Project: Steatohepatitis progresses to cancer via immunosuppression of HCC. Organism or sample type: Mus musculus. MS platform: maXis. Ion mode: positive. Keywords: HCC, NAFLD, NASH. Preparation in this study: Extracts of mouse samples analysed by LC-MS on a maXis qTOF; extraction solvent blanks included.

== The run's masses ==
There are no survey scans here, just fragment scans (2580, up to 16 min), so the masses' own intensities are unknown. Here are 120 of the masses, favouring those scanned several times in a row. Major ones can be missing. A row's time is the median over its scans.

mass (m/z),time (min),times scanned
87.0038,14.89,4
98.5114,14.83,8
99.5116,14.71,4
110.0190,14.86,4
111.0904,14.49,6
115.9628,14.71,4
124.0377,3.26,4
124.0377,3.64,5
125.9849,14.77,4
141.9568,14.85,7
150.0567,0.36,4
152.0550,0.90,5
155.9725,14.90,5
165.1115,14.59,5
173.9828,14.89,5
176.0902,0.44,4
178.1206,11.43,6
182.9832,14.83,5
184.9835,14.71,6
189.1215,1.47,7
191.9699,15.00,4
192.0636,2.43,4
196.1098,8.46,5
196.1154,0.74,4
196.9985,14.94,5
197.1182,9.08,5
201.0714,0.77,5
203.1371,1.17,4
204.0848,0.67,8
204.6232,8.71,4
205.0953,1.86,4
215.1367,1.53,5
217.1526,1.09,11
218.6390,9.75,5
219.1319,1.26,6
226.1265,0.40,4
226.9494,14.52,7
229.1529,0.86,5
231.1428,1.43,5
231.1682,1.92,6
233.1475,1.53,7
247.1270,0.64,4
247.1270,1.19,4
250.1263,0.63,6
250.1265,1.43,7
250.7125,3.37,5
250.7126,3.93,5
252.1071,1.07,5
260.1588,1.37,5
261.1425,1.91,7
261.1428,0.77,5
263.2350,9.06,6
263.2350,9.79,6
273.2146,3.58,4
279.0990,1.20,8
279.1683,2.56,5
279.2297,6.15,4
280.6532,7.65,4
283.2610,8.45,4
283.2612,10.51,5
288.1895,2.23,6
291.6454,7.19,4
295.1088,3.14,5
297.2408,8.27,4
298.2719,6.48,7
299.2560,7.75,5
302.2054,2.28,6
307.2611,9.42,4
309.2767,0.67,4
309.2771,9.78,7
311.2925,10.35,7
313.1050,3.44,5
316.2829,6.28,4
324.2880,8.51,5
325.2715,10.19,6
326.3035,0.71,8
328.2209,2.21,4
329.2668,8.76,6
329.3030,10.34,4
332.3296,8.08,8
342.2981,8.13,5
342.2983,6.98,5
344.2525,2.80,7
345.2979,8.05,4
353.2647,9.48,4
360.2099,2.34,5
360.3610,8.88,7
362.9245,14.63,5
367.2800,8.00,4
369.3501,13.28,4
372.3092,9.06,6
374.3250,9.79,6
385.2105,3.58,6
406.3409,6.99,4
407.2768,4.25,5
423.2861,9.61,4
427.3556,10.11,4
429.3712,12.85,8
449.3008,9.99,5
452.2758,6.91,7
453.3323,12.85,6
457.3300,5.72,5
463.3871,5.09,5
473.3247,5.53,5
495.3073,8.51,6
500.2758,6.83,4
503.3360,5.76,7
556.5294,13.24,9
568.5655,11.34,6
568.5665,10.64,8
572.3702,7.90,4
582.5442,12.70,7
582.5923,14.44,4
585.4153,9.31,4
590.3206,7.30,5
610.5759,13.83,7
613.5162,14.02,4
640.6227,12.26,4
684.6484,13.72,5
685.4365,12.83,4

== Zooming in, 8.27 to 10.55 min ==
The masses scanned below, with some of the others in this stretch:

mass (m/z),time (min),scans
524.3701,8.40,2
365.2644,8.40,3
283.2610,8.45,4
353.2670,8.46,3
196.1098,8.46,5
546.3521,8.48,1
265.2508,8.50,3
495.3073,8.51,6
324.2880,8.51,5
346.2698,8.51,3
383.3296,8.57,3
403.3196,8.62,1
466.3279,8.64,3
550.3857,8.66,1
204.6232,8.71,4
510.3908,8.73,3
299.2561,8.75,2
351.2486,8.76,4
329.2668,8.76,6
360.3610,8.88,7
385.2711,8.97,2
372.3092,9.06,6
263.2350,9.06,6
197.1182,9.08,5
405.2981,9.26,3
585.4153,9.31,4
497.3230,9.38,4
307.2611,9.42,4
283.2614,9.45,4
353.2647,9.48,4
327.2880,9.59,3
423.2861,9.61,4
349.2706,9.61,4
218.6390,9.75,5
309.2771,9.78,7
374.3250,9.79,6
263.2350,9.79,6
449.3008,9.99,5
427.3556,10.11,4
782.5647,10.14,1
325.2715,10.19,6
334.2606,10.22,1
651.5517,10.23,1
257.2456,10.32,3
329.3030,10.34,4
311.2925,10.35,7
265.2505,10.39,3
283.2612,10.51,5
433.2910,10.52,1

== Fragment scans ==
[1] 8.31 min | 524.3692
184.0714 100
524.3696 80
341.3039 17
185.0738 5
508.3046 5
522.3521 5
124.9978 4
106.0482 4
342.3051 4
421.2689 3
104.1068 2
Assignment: Lipid: LPC 18:0 (C26H54NO7P, [M+H]+). The spectrum gives chain length, not branching or attachment site.
Annotated peaks: 524.3696 = C26H55NO7P+ (precursor); 341.3039 = C21H41O3+; 184.0714 = C5H15NO4P+; 124.9978 = C2H6O4P+; 106.0482 = C3H8NO3+

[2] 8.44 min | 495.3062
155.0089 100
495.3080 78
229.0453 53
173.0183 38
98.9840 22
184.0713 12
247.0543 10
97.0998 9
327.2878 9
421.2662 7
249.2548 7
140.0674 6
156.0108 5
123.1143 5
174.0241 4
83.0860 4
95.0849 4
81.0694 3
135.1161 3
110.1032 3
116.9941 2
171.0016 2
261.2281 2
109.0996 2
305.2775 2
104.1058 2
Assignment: Likely the lipid LPG O-18:2 (C24H47O8P, [M+H]+). Confidence 0.74.
Annotated peaks: 495.3080 = C24H48O8P+ (precursor); 421.2662 = C21H42O6P+ (C3H6O2 lost); 327.2878 = C20H39O3+; 249.2548 = C18H33+; 229.0453 = C6H14O7P+; 173.0183 = C3H10O6P+; 155.0089 = C3H8O5P+; 123.1143 = C9H15+; 98.9840 = H4O4P+; 97.0998 = C7H13+

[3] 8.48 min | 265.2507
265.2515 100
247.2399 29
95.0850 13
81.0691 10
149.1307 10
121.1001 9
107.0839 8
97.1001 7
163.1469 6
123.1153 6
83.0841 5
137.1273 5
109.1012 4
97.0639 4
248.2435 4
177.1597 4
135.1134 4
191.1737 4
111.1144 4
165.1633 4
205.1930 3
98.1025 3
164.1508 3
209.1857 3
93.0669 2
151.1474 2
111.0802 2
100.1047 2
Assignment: Composition C18H33O+; not identified further. Confidence 1.00.
Annotated peaks: 265.2515 = C18H33O+ (precursor); 247.2399 = C18H31+ (H2O lost); 205.1930 = C15H25+ (C3H8O lost); 165.1633 = C12H21+; 163.1469 = C12H19+; 151.1474 = C11H19+; 149.1307 = C11H17+; 123.1153 = C9H15+; 121.1001 = C9H13+; 111.0802 = C7H11O+; 109.1012 = C8H13+; 107.0839 = C8H11+; 97.1001 = C7H13+; 97.0639 = C6H9O+; 95.0850 = C7H11+; 83.0841 = C6H11+; 81.0691 = C6H9+

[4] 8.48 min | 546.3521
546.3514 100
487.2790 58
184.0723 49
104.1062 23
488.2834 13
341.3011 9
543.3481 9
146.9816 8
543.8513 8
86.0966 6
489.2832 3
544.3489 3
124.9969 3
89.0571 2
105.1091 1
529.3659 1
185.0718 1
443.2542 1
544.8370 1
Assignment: Elutes with scan 1, and together they fit one molecule, C26H54NO7P, as [M+H]+ there and [M+Na]+ here. C26H54NO7P, [M+Na]+: LPC 18:0 or an isomer (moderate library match). The spectrum gives chain length, not branching or attachment site. Class: lysophosphatidylcholine.
Annotated peaks: 546.3514 = C26H54NNaO7P+ (precursor); 487.2790 = C23H45NaO7P+ (C3H9N lost); 341.3011 = C21H41O3+; 104.1062 = C5H14NO+

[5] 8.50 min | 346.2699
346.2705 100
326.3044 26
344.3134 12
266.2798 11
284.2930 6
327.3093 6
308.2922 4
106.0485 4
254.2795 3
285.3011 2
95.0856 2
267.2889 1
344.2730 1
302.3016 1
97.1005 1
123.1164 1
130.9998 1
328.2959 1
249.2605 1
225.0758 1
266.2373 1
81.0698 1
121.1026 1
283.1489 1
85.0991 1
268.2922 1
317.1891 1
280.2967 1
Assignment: Best ion formula, uncertain: C20H37NNaO2+. This scan alone may not settle the call.

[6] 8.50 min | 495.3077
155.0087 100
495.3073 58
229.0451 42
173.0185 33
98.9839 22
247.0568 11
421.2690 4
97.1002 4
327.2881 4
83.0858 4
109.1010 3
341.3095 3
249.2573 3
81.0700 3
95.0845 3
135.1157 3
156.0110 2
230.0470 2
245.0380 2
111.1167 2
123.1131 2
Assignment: Likely the lipid LPG O-18:2 (C24H47O8P, [M+H]+). Confidence 0.75.
Annotated peaks: 495.3073 = C24H48O8P+ (precursor); 229.0451 = C6H14O7P+; 173.0185 = C3H10O6P+; 155.0087 = C3H8O5P+; 98.9839 = H4O4P+

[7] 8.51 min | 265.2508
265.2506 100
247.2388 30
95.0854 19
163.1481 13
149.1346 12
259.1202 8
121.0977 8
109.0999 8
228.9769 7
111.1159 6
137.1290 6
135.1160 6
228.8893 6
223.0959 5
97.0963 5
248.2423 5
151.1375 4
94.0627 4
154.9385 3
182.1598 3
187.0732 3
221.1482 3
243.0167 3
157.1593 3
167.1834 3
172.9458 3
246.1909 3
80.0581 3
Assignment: Composition C18H33O+; not identified further.

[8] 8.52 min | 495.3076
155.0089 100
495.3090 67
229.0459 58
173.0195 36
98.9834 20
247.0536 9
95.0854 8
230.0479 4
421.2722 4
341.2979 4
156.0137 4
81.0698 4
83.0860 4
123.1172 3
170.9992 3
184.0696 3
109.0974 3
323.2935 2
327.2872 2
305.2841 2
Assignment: Likely the lipid LPG O-18:2 (C24H47O8P, [M+H]+). Confidence 0.75.
Annotated peaks: 173.0195 = C3H10O6P+; 155.0089 = C3H8O5P+; 98.9834 = H4O4P+; 95.0854 = C7H11+

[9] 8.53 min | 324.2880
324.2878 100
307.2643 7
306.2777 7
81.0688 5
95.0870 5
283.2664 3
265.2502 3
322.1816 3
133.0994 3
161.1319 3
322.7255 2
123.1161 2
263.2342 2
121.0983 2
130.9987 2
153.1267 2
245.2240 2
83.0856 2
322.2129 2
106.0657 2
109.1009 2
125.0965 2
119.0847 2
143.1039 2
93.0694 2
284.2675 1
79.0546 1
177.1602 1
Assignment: Composition C20H38NO2+; not identified further. Confidence 0.98.
Annotated peaks: 324.2878 = C20H38NO2+ (precursor); 306.2777 = C20H36NO+ (H2O lost); 265.2502 = C18H33O+ (C2H5NO lost); 263.2342 = C18H31O+ (C2H7NO lost); 245.2240 = C18H29+; 161.1319 = C12H17+; 153.1267 = C10H17O+; 133.0994 = C10H13+; 125.0965 = C8H13O+; 123.1161 = C9H15+; 119.0847 = C9H11+; 109.1009 = C8H13+; 106.0657 = C7H8N+; 93.0694 = C7H9+; 83.0856 = C6H11+; 81.0688 = C6H9+; 79.0546 = C6H7+

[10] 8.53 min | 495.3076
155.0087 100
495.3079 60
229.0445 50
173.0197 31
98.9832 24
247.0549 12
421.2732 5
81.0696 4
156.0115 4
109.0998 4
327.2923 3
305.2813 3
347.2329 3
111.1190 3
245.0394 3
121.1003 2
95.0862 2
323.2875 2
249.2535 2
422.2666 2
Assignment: Likely the lipid LPG O-18:2 (C24H47O8P, [M+H]+). Confidence 0.75.
Annotated peaks: 495.3079 = C24H48O8P+ (precursor); 247.0549 = C6H16O8P+; 229.0445 = C6H14O7P+; 173.0197 = C3H10O6P+; 155.0087 = C3H8O5P+; 98.9832 = H4O4P+; 81.0696 = C6H9+

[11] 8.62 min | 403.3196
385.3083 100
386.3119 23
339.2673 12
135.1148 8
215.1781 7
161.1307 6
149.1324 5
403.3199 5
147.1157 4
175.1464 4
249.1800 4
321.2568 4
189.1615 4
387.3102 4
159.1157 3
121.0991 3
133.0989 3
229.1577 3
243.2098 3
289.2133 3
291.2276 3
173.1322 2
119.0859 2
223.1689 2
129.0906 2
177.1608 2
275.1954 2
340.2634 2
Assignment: Composition C26H43O3+; not identified further. Confidence 1.00.
Annotated peaks: 385.3083 = C26H41O2+ (H2O lost); 339.2673 = C24H35O+; 215.1781 = C16H23+; 161.1307 = C12H17+; 149.1324 = C11H17+; 147.1157 = C11H15+; 135.1148 = C10H15+

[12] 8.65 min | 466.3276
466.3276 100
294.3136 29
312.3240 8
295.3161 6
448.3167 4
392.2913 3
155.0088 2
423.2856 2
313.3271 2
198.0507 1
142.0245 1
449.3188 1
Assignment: Likely formula C23H48NO6P ([M+H]+, ion C23H49NO6P+). Confidence 0.98.
Annotated peaks: 466.3276 = C23H49NO6P+ (precursor); 448.3167 = C23H47NO5P+ (H2O lost); 423.2856 = C21H44O6P+ (C2H5N lost); 392.2913 = C20H43NO4P+ (C3H6O2 lost); 312.3240 = C20H42NO+; 294.3136 = C20H40N+; 198.0507 = C5H13NO5P+; 155.0088 = C3H8O5P+; 142.0245 = C2H9NO4P+
Structure candidates for C23H48NO6P [M+H]+, most likely first: CCCCCCCCC=CCCCCCCCCNCCOP(=O)(O)OCC(O)CO (in silico), p=0.09; other, p=0.91

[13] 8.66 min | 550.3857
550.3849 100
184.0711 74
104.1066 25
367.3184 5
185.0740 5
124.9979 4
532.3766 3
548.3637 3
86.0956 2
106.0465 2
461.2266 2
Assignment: Lipid: LPC 20:1 (C28H56NO7P, [M+H]+).
Annotated peaks: 550.3849 = C28H57NO7P+ (precursor); 532.3766 = C28H55NO6P+ (H2O lost); 367.3184 = C23H43O3+; 184.0711 = C5H15NO4P+; 124.9979 = C2H6O4P+; 104.1066 = C5H14NO+

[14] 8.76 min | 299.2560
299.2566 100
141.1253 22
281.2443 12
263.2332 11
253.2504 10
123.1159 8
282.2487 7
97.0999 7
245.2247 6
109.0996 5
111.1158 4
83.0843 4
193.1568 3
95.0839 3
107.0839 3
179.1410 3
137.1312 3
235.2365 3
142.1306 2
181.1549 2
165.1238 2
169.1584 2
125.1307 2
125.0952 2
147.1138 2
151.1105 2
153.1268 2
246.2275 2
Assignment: Composition C18H35O3+; not identified further. Confidence 1.00.
Annotated peaks: 299.2566 = C18H35O3+ (precursor); 281.2443 = C18H33O2+ (H2O lost); 263.2332 = C18H31O+ (2 H2O lost); 253.2504 = C17H33O+ (CH2O2 lost); 245.2247 = C18H29+ (3 H2O lost); 169.1584 = C11H21O+; 153.1268 = C10H17O+; 151.1105 = C10H15O+; 141.1253 = C9H17O+; 137.1312 = C10H17+; 125.1307 = C9H17+; 125.0952 = C8H13O+; 123.1159 = C9H15+; 111.1158 = C8H15+; 109.0996 = C8H13+; 107.0839 = C8H11+; 97.0999 = C7H13+; 95.0839 = C7H11+; 83.0843 = C6H11+

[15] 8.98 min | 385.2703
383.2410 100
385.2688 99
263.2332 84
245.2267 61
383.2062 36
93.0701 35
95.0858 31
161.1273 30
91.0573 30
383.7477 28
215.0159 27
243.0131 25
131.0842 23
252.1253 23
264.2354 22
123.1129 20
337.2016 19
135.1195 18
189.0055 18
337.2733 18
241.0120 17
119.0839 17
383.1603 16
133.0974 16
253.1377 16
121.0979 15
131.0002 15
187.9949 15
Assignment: Best ion formula, uncertain: C25H37O3+. This scan alone may not settle the call. Some main peaks are unassigned, so the spectrum may be mixed.

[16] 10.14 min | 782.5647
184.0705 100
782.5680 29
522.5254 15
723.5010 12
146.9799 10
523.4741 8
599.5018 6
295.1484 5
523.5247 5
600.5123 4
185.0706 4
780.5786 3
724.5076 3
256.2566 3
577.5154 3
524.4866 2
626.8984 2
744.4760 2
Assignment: Tentatively the lipid PC 36:4 (C44H80NO8P, [M+H]+). Confidence 0.58.
Annotated peaks: 782.5680 = C44H81NO8P+ (precursor); 599.5018 = C39H67O4+; 295.1484 = C23H19+; 184.0705 = C5H15NO4P+

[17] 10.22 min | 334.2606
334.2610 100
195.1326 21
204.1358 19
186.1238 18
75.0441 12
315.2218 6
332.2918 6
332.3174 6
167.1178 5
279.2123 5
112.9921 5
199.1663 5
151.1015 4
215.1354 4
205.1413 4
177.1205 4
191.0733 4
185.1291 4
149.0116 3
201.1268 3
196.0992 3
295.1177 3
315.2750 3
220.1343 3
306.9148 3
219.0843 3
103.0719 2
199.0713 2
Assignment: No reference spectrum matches. Formula: undetermined. Low-mass fragments fit 167.1178 C9H15N2O+, 75.0441 C3H7O2+.

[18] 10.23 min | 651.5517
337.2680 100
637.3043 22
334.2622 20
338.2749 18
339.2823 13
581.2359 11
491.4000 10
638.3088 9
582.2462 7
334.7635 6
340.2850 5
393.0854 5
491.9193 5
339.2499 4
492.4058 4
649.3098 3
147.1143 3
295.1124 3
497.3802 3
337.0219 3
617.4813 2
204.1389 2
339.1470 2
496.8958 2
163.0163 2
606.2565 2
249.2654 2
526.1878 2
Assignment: Best ion formula, uncertain: C38H76NaO6+. This scan alone may not settle the call. Confidence 0.79.
Annotated peaks: 491.4000 = C29H56NaO4+; 339.2823 = C19H40NaO3+

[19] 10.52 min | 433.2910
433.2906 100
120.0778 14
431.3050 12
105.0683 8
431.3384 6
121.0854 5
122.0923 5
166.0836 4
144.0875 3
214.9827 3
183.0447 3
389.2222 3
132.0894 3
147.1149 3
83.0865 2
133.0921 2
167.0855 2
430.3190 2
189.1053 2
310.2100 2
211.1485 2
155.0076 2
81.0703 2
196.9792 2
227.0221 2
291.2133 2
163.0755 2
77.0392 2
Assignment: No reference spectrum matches. Formula: undetermined. Low-mass fragments fit 81.0703 C6H9+.

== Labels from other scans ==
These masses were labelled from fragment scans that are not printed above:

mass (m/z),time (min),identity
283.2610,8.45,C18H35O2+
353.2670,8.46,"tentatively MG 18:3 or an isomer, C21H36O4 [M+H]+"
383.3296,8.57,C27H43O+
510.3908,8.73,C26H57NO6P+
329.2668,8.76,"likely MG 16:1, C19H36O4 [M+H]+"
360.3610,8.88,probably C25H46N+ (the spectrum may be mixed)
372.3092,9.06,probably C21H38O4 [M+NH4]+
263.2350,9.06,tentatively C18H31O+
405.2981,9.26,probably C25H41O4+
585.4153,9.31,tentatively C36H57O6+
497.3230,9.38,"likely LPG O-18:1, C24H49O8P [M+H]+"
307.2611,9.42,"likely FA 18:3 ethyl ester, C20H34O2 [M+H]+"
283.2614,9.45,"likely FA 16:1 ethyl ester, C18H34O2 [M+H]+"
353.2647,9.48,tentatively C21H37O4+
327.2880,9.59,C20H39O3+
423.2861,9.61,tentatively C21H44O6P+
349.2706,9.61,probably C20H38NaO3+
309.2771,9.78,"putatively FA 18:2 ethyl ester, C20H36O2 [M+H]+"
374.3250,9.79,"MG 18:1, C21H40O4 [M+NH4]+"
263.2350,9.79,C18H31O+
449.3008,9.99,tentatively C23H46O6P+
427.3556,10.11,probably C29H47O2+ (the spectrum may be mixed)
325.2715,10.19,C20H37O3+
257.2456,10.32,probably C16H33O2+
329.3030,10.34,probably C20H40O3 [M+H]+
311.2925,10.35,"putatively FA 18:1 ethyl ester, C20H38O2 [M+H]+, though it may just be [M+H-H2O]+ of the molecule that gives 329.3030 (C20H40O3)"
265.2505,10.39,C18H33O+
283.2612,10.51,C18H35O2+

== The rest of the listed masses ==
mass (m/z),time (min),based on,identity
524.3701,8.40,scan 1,"LPC 18:0, C26H54NO7P [M+H]+"
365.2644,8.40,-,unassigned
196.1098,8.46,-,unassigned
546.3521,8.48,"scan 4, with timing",probably [M+Na]+ of the molecule that gives 524.3701 (LPC 18:0)
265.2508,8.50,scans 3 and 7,C18H33O+
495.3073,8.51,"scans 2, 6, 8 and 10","likely LPG O-18:2, C24H47O8P [M+H]+"
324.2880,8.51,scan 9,C20H38NO2+
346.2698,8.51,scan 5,tentatively C20H37NNaO2+
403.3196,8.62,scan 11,C26H43O3+
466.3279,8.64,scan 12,probably C23H48NO6P [M+H]+
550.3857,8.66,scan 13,"LPC 20:1, C28H56NO7P [M+H]+"
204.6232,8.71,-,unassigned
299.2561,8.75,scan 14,C18H35O3+
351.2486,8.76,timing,probably [M+Na]+ of the molecule that gives 329.2668 (likely MG 16:1)
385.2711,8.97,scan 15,tentatively C25H37O3+ (the spectrum may be mixed)
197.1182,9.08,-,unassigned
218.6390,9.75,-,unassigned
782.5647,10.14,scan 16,"tentatively PC 36:4, C44H80NO8P [M+H]+"
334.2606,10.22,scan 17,unassigned
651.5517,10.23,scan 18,tentatively C38H76NaO6+
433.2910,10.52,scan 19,unassigned

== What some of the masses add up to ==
- At 8.40 min, 2 masses probably come from one molecule, LPC 18:0 (C26H54NO7P): 524.3701 [M+H]+ and 546.3521 [M+Na]+.
- At 8.76 min, 2 masses probably come from one molecule, likely MG 16:1 (C19H36O4): 329.2668 [M+H]+ and 351.2486 [M+Na]+.